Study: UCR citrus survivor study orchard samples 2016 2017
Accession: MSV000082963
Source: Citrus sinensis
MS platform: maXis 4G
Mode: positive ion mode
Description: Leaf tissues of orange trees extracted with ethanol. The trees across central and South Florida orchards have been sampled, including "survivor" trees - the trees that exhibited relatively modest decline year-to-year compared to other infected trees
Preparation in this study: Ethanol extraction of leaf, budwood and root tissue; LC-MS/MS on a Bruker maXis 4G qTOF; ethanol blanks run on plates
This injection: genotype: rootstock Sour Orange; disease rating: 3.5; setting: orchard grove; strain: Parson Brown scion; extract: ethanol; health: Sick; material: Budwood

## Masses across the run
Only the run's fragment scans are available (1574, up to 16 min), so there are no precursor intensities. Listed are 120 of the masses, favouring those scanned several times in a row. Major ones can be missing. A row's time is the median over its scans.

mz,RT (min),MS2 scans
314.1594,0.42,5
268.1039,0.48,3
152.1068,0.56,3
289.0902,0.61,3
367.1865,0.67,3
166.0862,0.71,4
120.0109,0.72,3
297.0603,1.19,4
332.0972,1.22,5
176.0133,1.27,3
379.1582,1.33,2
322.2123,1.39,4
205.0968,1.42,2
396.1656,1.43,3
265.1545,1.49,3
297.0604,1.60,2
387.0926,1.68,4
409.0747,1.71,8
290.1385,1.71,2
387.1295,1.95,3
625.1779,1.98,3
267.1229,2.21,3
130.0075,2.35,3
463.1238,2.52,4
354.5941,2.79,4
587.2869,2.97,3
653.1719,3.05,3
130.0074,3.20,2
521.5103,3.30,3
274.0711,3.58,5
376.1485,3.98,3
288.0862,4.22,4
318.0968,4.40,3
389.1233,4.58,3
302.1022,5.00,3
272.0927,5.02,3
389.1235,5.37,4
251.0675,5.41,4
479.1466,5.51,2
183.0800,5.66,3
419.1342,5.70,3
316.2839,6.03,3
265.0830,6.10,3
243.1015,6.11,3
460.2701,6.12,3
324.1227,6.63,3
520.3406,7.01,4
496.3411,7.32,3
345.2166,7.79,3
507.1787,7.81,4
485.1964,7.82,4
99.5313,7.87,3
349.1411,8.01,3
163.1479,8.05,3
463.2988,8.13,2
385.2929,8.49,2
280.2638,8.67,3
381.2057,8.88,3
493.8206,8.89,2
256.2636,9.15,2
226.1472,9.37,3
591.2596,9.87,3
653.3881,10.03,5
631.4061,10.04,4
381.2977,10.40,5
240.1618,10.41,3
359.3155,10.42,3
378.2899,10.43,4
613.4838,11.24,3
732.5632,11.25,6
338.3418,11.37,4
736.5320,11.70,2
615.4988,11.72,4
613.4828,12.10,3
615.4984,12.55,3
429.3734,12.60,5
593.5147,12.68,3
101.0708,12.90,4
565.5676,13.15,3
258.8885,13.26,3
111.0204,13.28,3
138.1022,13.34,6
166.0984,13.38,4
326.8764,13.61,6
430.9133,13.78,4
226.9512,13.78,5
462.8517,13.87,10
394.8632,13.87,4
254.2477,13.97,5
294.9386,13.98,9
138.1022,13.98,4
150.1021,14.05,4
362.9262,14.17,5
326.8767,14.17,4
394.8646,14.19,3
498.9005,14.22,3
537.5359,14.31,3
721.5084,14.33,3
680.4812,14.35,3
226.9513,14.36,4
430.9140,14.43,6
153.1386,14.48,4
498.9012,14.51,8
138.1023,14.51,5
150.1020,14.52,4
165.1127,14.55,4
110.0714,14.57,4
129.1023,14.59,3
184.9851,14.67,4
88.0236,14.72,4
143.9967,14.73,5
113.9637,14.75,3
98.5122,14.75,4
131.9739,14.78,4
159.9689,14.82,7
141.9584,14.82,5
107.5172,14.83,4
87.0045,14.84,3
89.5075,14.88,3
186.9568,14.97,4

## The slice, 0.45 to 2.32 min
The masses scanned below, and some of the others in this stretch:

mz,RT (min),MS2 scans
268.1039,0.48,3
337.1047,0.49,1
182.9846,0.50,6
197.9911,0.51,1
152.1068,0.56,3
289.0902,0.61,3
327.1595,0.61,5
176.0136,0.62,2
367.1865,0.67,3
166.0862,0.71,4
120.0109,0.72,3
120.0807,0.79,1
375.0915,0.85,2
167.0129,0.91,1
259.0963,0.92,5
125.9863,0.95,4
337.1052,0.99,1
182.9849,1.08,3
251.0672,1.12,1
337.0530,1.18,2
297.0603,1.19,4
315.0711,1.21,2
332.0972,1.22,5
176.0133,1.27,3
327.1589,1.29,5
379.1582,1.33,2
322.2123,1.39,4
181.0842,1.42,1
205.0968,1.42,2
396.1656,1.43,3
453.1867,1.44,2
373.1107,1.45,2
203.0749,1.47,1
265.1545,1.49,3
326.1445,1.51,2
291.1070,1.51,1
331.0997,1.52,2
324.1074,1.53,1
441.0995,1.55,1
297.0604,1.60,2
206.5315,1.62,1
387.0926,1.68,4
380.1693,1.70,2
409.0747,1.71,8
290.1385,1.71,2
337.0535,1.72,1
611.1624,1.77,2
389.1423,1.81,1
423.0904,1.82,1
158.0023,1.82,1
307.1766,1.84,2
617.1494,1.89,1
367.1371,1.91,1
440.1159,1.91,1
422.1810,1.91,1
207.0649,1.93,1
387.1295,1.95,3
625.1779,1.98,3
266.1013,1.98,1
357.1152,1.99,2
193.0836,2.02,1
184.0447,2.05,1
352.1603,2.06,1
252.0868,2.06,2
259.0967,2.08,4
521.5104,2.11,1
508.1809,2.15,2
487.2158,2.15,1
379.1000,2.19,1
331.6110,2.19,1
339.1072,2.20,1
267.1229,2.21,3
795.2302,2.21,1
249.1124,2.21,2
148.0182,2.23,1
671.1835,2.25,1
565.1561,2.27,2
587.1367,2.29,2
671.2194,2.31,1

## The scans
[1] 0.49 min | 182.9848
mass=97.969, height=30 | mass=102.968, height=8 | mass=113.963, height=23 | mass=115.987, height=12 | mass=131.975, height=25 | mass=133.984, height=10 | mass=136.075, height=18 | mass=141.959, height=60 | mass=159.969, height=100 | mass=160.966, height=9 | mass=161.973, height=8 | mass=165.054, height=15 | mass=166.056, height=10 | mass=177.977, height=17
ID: Reads as inorganic or metal-containing ion.

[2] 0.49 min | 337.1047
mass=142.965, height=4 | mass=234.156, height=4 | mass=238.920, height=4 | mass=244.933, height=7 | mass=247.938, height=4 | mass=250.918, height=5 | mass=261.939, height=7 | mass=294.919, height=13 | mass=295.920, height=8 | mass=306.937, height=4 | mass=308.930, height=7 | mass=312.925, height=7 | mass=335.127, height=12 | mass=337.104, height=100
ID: Composition C18H18NaO5+; not identified further. Another ion of the same compound would help confirm this.

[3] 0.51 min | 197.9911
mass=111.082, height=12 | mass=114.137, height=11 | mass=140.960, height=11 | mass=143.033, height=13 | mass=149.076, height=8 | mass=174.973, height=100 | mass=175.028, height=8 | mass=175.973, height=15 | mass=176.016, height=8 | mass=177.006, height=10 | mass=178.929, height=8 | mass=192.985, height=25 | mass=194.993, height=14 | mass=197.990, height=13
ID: Reads as inorganic or metal-containing ion. A better scan would help confirm this.

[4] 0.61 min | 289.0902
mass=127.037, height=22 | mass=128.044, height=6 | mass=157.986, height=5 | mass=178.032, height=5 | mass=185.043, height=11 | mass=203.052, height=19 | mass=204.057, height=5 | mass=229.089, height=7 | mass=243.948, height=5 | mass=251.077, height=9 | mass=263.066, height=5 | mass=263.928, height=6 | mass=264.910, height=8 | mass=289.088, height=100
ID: Composition C10H18NaO8+; not identified further. A better scan would help confirm this.

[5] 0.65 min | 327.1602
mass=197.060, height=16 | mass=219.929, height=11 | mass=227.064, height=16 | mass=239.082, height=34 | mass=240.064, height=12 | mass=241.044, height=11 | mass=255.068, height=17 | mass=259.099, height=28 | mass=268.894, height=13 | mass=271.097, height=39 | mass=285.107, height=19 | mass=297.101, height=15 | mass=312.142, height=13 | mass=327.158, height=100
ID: Tentative composition C20H23O4+. A better scan would help confirm this. Some main peaks are unassigned, so the spectrum may be mixed.

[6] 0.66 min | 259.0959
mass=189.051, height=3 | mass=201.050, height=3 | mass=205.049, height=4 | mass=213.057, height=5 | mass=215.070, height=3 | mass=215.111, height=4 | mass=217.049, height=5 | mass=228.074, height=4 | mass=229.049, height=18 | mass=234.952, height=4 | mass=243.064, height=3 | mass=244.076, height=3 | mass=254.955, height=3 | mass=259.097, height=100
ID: Likely formula C15H14O4 ([M+H]+, ion C15H15O4+).

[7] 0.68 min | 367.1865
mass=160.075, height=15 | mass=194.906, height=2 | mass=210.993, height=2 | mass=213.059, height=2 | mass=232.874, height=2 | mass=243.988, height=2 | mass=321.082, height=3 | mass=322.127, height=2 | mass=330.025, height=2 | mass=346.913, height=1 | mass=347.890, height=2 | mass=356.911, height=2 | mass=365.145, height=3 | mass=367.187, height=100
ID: Composition C18H27N2O6+; not identified further. A better scan would help confirm this.

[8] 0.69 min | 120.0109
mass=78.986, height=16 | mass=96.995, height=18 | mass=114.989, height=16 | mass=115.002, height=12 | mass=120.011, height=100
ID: Tentative composition C3H6NO2S+.

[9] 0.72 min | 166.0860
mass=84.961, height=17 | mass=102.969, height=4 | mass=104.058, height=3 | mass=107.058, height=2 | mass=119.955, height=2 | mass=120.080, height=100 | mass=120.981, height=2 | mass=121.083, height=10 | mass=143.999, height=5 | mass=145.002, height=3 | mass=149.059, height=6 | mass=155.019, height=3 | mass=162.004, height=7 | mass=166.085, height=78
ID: [M+H]+ of C9H11NO2: Phenylalanine, NC(Cc1ccccc1)C(=O)O. Likely class: Carboxylic acids and derivatives. A better scan would help confirm this.
Ranked candidates for C9H11NO2 [M+H]+: Phenylalanine, NC(Cc1ccccc1)C(=O)O, p=0.92; other, p=0.08
Peak formulas, by exact mass: 120.080: C8H10N+ phenylalanine immonium; 149.059: C9H9O2+ (NH3 lost); 166.085: C9H12NO2+ precursor

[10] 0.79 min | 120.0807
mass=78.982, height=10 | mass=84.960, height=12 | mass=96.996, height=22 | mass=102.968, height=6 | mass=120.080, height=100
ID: Tentative composition C8H10N+. A better scan would help confirm this.

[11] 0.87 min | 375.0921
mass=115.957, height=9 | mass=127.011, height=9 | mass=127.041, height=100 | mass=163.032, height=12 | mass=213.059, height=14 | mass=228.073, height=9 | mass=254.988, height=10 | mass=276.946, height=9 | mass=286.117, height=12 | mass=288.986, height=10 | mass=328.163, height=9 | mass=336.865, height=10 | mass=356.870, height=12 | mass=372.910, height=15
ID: Tentative composition C15H19O11+. Some main peaks are unassigned, so the spectrum may be mixed.

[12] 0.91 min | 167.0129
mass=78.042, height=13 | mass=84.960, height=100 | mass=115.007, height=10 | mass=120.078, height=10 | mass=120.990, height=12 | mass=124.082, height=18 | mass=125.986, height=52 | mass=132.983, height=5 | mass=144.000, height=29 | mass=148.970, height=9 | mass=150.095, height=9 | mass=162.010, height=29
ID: Reads as manganese adduct ion (MnC6H10NO+).

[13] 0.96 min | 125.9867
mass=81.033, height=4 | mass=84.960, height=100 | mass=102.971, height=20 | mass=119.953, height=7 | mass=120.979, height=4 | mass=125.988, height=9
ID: Reads as calcium adduct ion (CaC3H4NO2+).

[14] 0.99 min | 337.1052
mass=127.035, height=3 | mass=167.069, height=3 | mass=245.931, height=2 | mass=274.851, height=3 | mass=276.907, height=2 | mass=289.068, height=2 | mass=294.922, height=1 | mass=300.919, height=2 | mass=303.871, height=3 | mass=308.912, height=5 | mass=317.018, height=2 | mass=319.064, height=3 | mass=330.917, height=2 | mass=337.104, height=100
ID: Tentative composition C18H18NaO5+. A better scan would help confirm this.

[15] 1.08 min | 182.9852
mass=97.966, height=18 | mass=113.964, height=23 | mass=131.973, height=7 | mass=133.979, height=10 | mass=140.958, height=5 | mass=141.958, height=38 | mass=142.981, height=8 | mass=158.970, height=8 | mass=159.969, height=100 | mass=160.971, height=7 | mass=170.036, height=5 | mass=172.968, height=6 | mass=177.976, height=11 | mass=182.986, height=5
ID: Reads as inorganic or metal-containing ion.

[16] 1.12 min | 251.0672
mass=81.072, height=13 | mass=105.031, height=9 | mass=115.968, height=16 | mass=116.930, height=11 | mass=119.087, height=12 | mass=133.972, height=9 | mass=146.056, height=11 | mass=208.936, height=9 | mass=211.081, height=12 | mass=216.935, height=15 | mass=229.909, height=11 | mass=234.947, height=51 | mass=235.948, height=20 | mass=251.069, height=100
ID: Tentative composition C14H12NaO3+. Another ion of the same compound would help confirm this. Some main peaks are unassigned, so the spectrum may be mixed.

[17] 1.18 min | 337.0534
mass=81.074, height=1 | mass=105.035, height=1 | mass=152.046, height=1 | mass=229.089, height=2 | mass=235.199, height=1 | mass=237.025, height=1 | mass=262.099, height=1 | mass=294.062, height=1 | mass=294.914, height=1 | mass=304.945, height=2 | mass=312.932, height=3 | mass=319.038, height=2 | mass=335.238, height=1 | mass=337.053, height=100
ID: Composition C13H14NaO9+; not identified further. Another ion of the same compound would help confirm this.

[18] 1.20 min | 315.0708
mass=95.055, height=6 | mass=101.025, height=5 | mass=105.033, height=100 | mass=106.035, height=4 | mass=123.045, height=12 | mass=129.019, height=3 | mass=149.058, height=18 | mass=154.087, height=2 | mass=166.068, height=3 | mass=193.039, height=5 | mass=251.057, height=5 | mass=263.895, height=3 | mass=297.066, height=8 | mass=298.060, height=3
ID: Tentative composition C14H11N4O5+. A better scan would help confirm this.
Peak formulas, by exact mass: 105.033: C7H5O+; 123.045: C7H7O2+ (C7H4N4O3 lost); 251.057: C13H7N4O2+ (CH2O2 + H2O lost)

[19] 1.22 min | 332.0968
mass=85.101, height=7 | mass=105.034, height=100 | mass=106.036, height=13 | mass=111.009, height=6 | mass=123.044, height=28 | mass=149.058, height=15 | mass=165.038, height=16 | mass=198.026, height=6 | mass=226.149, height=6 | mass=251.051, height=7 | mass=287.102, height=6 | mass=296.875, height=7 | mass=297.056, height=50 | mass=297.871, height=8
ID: [M+NH4]+ of C13H14O9; best candidate, uncertain: 2-benzoyloxy-3,4,5-trihydroxyhexanedioic acid, O=C(OC(C(=O)O)C(O)C(O)C(O)C(=O)O)c1ccccc1. A better scan would help confirm this.
Ranked candidates for C13H14O9 [M+NH4]+: 2-benzoyloxy-3,4,5-trihydroxyhexanedioic acid, O=C(OC(C(=O)O)C(O)C(O)C(O)C(=O)O)c1ccccc1, p=0.50; other, p=0.50
Peak formulas, by exact mass: 85.101: C6H13+; 105.034: C7H5O+; 111.009: C5H3O3+; 123.044: C7H7O2+; 165.038: C5H9O6+ (C8H9NO3 lost)

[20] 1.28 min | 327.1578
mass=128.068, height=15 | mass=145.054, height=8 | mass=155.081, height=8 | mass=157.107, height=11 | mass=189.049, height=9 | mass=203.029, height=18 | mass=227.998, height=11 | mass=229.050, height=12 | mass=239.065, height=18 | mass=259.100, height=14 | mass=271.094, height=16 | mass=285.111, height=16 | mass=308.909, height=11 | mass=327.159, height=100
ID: Composition C20H23O4+; not identified further. A better scan would help confirm this.

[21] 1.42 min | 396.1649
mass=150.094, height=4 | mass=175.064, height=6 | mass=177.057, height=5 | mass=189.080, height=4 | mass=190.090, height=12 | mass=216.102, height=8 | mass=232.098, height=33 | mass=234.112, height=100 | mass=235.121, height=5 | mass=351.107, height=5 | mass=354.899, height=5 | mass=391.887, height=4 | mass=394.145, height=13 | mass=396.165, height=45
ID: Tentative composition C19H26NO8+.
Peak formulas, by exact mass: 216.102: C13H14NO2+ (C6H12O6 lost); 232.098: C13H14NO3+ (C6H12O5 lost); 234.112: C13H16NO3+ (C6H10O5 lost); 351.107: C17H19O8+ (C2H7N lost); 396.165: C19H26NO8+ precursor

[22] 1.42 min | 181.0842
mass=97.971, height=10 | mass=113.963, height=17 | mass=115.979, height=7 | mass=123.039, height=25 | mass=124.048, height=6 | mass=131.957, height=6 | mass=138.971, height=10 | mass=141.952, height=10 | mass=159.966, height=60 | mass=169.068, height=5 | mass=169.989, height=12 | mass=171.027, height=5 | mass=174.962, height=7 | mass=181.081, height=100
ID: Reads as inorganic or metal-containing ion. A better scan would help confirm this.

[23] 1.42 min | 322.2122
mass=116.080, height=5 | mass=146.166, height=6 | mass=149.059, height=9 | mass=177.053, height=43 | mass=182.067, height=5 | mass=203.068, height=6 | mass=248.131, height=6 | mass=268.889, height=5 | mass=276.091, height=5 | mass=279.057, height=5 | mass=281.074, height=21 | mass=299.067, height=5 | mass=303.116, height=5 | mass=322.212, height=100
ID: Tentative composition C17H28N3O3+. A better scan would help confirm this.

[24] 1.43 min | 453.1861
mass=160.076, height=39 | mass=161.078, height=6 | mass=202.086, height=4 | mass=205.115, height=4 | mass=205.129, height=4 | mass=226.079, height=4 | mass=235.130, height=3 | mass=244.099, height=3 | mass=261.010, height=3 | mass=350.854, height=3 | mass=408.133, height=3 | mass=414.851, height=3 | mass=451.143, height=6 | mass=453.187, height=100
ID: Likely formula C21H28N2O9 ([M+H]+, ion C21H29N2O9+). A better scan would help confirm this.
Ranked candidates for C21H28N2O9 [M+H]+: CN(C)CCc1c[nH]c2ccc(OC3OC(COC(=O)CC(=O)O)C(O)C(O)C3O)cc12 (in silico), p=0.10; CN(C)CCc1c[nH]c2cccc(OC3OC(COC(=O)CC(=O)O)C(O)C(O)C3O)c12 (in silico), p=0.05; other, p=0.85
Peak formulas, by exact mass: 160.076: C10H10NO+; 202.086: C12H12NO2+; 235.130: C9H19N2O5+; 453.187: C21H29N2O9+ precursor

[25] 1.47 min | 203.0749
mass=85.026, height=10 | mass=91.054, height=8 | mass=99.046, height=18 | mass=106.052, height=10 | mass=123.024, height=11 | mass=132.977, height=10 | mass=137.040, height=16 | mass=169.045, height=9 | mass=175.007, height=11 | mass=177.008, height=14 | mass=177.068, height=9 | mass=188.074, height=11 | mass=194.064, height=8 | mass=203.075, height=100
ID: Unknown.

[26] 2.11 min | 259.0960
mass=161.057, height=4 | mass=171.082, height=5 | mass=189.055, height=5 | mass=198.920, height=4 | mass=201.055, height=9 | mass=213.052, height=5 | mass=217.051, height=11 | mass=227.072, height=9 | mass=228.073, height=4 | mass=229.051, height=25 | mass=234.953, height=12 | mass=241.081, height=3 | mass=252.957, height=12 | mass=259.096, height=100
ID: Composition C15H15O4+; not identified further.

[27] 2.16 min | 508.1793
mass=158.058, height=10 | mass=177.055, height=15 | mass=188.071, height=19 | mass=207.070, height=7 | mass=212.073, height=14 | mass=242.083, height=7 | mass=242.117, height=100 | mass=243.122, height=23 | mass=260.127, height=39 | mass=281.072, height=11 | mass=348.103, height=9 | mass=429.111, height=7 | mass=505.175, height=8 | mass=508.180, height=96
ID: Likely formula C24H29NO11 ([M+H]+, ion C24H30NO11+). A better scan would help confirm this.
Peak formulas, by exact mass: 177.055: C10H9O3+; 188.071: C11H10NO2+; 242.117: C15H16NO2+; 260.127: C15H18NO3+; 508.180: C24H30NO11+ precursor

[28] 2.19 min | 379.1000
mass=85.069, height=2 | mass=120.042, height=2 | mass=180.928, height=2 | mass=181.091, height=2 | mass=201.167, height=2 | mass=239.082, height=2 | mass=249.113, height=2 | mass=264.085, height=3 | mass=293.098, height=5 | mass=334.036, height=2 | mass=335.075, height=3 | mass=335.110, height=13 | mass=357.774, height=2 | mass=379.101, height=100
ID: Tentative composition C16H20NaO9+.

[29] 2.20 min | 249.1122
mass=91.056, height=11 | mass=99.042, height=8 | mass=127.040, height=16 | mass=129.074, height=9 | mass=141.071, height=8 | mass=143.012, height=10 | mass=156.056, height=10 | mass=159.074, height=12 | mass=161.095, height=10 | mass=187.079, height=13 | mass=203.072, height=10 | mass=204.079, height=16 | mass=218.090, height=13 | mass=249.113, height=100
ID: Tentative composition C14H17O4+.

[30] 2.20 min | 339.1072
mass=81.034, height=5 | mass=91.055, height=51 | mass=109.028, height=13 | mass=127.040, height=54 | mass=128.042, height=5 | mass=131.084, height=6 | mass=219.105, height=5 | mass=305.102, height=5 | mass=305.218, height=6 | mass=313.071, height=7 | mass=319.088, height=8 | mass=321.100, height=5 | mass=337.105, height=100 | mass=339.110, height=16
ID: Tentative composition C16H19O8+. A better scan would help confirm this.
Peak formulas, by exact mass: 81.034: C5H5O+; 91.055: C7H7+; 109.028: C6H5O2+; 127.040: C6H7O3+; 131.084: C10H11+

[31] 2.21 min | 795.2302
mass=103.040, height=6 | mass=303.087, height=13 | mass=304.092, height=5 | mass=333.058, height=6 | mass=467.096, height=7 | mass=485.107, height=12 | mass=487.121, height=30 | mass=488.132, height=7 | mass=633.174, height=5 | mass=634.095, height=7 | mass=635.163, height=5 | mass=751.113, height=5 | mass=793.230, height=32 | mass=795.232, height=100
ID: Tentative composition C34H44NaO20+.
Peak formulas, by exact mass: 103.040: C4H7O3+; 303.087: C16H15O6+; 633.174: C28H34NaO15+ (C6H10O5 lost); 635.163: C29H31O16+

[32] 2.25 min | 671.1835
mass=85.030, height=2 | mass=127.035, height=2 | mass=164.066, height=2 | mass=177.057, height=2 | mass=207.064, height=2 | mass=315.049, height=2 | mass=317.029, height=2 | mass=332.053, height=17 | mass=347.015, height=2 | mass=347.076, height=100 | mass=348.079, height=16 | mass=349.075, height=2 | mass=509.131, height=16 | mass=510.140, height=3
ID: Likely formula C29H34O18 ([M+H]+, ion C29H35O18+). Likely class: Flavonoids.
Ranked candidates for C29H34O18 [M+H]+: COc1cc(-c2oc3cc(O)c(OC)c(O)c3c(=O)c2OC2OC(COC3OC(CO)C(O)C(O)C3O)C(O)C(O)C2O)ccc1O, p=0.08; Limocitrin 3-O-sophoroside, COc1cc(-c2oc3c(OC)c(O)cc(O)c3c(=O)c2OC2OC(CO)C(O)C(O)C2OC2OC(CO)C(O)C(O)C2O)ccc1O, p=0.03; COc1cc(-c2oc3c(OC)c(O)cc(O)c3c(=O)c2OC2OC(COC3OC(CO)C(O)C(O)C3O)C(O)C(O)C2O)ccc1O (in silico), p=0.03; other, p=0.86
Peak formulas, by exact mass: 347.076: C17H15O8+; 509.131: C23H25O13+ (C6H10O5 lost)

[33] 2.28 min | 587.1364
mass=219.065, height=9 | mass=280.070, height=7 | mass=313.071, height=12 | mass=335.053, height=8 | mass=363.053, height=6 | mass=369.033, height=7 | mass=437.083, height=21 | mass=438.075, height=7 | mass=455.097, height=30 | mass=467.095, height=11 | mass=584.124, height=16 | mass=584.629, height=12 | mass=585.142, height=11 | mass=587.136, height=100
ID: Likely formula C26H28O14 ([M+Na]+, ion C26H28NaO14+).
Ranked candidates for C26H28O14 [M+Na]+: O=c1cc(-c2ccc(O)cc2)oc2c(C3OC(CO)C(O)C(O)C3OC3OCC(O)C(O)C3O)c(O)cc(O)c12, p=0.06; O=c1cc(-c2ccc(O)cc2)oc2c(C3OC(CO)C(O)C(O)C3OC3OC(CO)C(O)C3O)c(O)cc(O)c12, p=0.04; other, p=0.90
Peak formulas, by exact mass: 219.065: C12H11O4+; 369.033: C11H13O14+; 587.136: C26H28NaO14+ precursor

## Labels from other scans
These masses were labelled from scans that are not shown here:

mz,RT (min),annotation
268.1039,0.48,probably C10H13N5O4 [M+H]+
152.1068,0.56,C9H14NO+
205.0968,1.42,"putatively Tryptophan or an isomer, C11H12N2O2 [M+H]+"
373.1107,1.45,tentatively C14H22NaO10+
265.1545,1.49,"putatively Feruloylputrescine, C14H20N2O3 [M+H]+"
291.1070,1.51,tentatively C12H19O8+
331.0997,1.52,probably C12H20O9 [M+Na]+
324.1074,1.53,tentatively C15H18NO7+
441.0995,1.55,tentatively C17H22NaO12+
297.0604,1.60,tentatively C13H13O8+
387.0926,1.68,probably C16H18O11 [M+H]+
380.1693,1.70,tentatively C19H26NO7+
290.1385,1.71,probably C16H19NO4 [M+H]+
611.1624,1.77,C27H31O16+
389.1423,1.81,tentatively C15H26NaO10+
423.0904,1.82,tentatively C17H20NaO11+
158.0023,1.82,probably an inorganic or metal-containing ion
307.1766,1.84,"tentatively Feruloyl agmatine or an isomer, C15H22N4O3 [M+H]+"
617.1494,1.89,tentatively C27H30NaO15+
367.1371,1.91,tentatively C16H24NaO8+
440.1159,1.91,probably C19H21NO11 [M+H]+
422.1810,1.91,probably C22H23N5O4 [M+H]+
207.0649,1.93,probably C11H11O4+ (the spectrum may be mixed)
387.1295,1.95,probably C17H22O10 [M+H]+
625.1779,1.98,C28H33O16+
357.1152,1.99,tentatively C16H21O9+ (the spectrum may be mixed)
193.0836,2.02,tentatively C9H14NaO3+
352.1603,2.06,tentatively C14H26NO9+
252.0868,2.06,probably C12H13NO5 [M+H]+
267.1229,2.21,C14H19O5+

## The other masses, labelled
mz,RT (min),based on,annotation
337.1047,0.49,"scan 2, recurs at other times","probably C18H18NaO5+ (perhaps background, or a peak's tail)"
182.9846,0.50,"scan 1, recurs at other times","probably an inorganic or metal-containing ion (perhaps background, or a peak's tail)"
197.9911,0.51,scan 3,probably an inorganic or metal-containing ion
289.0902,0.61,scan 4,probably C10H18NaO8+
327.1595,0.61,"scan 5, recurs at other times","tentatively C20H23O4+ (the spectrum may be mixed) (perhaps background, or a peak's tail)"
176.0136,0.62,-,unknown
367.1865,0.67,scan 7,probably C18H27N2O6+
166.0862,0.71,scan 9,"likely Phenylalanine, C9H11NO2 [M+H]+"
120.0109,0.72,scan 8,tentatively C3H6NO2S+
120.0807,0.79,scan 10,tentatively C8H10N+
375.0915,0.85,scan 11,tentatively C15H19O11+ (the spectrum may be mixed)
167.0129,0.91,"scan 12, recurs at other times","probably a manganese adduct ion (perhaps background, or a peak's tail)"
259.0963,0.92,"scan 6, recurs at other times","probably C15H14O4 [M+H]+ (perhaps background, or a peak's tail)"
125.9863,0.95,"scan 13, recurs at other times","probably a calcium adduct ion (perhaps background, or a peak's tail)"
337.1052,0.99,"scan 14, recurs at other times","tentatively C18H18NaO5+ (perhaps background, or a peak's tail)"
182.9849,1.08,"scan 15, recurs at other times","probably an inorganic or metal-containing ion (perhaps background, or a peak's tail)"
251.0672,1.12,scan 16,tentatively C14H12NaO3+ (the spectrum may be mixed)
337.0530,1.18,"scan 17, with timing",probably [M+Na]+ of the molecule that gives 332.0972 (C13H14O9)
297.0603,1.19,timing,probably [M+H-H2O]+ of the molecule that gives 332.0972 (C13H14O9)
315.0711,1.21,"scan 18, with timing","tentatively C14H11N4O5+, though it may just be [M+H]+ of the molecule that gives 332.0972 (C13H14O9)"
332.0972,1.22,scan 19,"tentatively 2-benzoyloxy-3,4,5-trihydroxyhexanedioic acid, C13H14O9 [M+NH4]+"
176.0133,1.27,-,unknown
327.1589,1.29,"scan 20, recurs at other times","probably C20H23O4+ (perhaps background, or a peak's tail)"
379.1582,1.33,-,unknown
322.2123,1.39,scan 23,tentatively C17H28N3O3+
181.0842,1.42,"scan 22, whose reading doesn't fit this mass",unknown
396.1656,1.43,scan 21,tentatively C19H26NO8+
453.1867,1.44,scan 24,probably C21H28N2O9 [M+H]+
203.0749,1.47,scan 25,unknown
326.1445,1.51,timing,probably [M+NH4]+ of the molecule that gives 331.0997 (C12H20O9)
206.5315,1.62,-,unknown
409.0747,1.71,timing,probably [M+Na]+ of the molecule that gives 387.0926 (C16H18O11)
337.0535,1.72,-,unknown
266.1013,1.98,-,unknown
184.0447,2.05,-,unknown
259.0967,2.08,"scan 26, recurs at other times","probably C15H15O4+ (perhaps background, or a peak's tail)"
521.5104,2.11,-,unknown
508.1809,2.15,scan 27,probably C24H29NO11 [M+H]+
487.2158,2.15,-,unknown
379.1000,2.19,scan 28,tentatively C16H20NaO9+
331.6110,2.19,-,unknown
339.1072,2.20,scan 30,tentatively C16H19O8+
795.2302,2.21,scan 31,tentatively C34H44NaO20+
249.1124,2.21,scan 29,tentatively C14H17O4+
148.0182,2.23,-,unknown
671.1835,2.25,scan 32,probably C29H34O18 [M+H]+
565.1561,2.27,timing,probably [M+H]+ of the molecule that gives 587.1367 (C26H28O14)
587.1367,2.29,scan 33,probably C26H28O14 [M+Na]+
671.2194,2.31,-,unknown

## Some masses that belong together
- At 1.22 min, 3 masses probably come from one molecule, tentatively 2-benzoyloxy-3,4,5-trihydroxyhexanedioic acid (C13H14O9): 332.0972 [M+NH4]+, 337.0530 [M+Na]+ and 297.0603 [M+H-H2O]+.
- At 1.52 min, 2 masses probably come from one molecule, C12H20O9: 331.0997 [M+Na]+ and 326.1445 [M+NH4]+.
- At 1.68 min, 2 masses probably come from one molecule, C16H18O11: 387.0926 [M+H]+ and 409.0747 [M+Na]+.
- At 2.29 min, 2 masses probably come from one molecule, C26H28O14: 587.1367 [M+Na]+ and 565.1561 [M+H]+.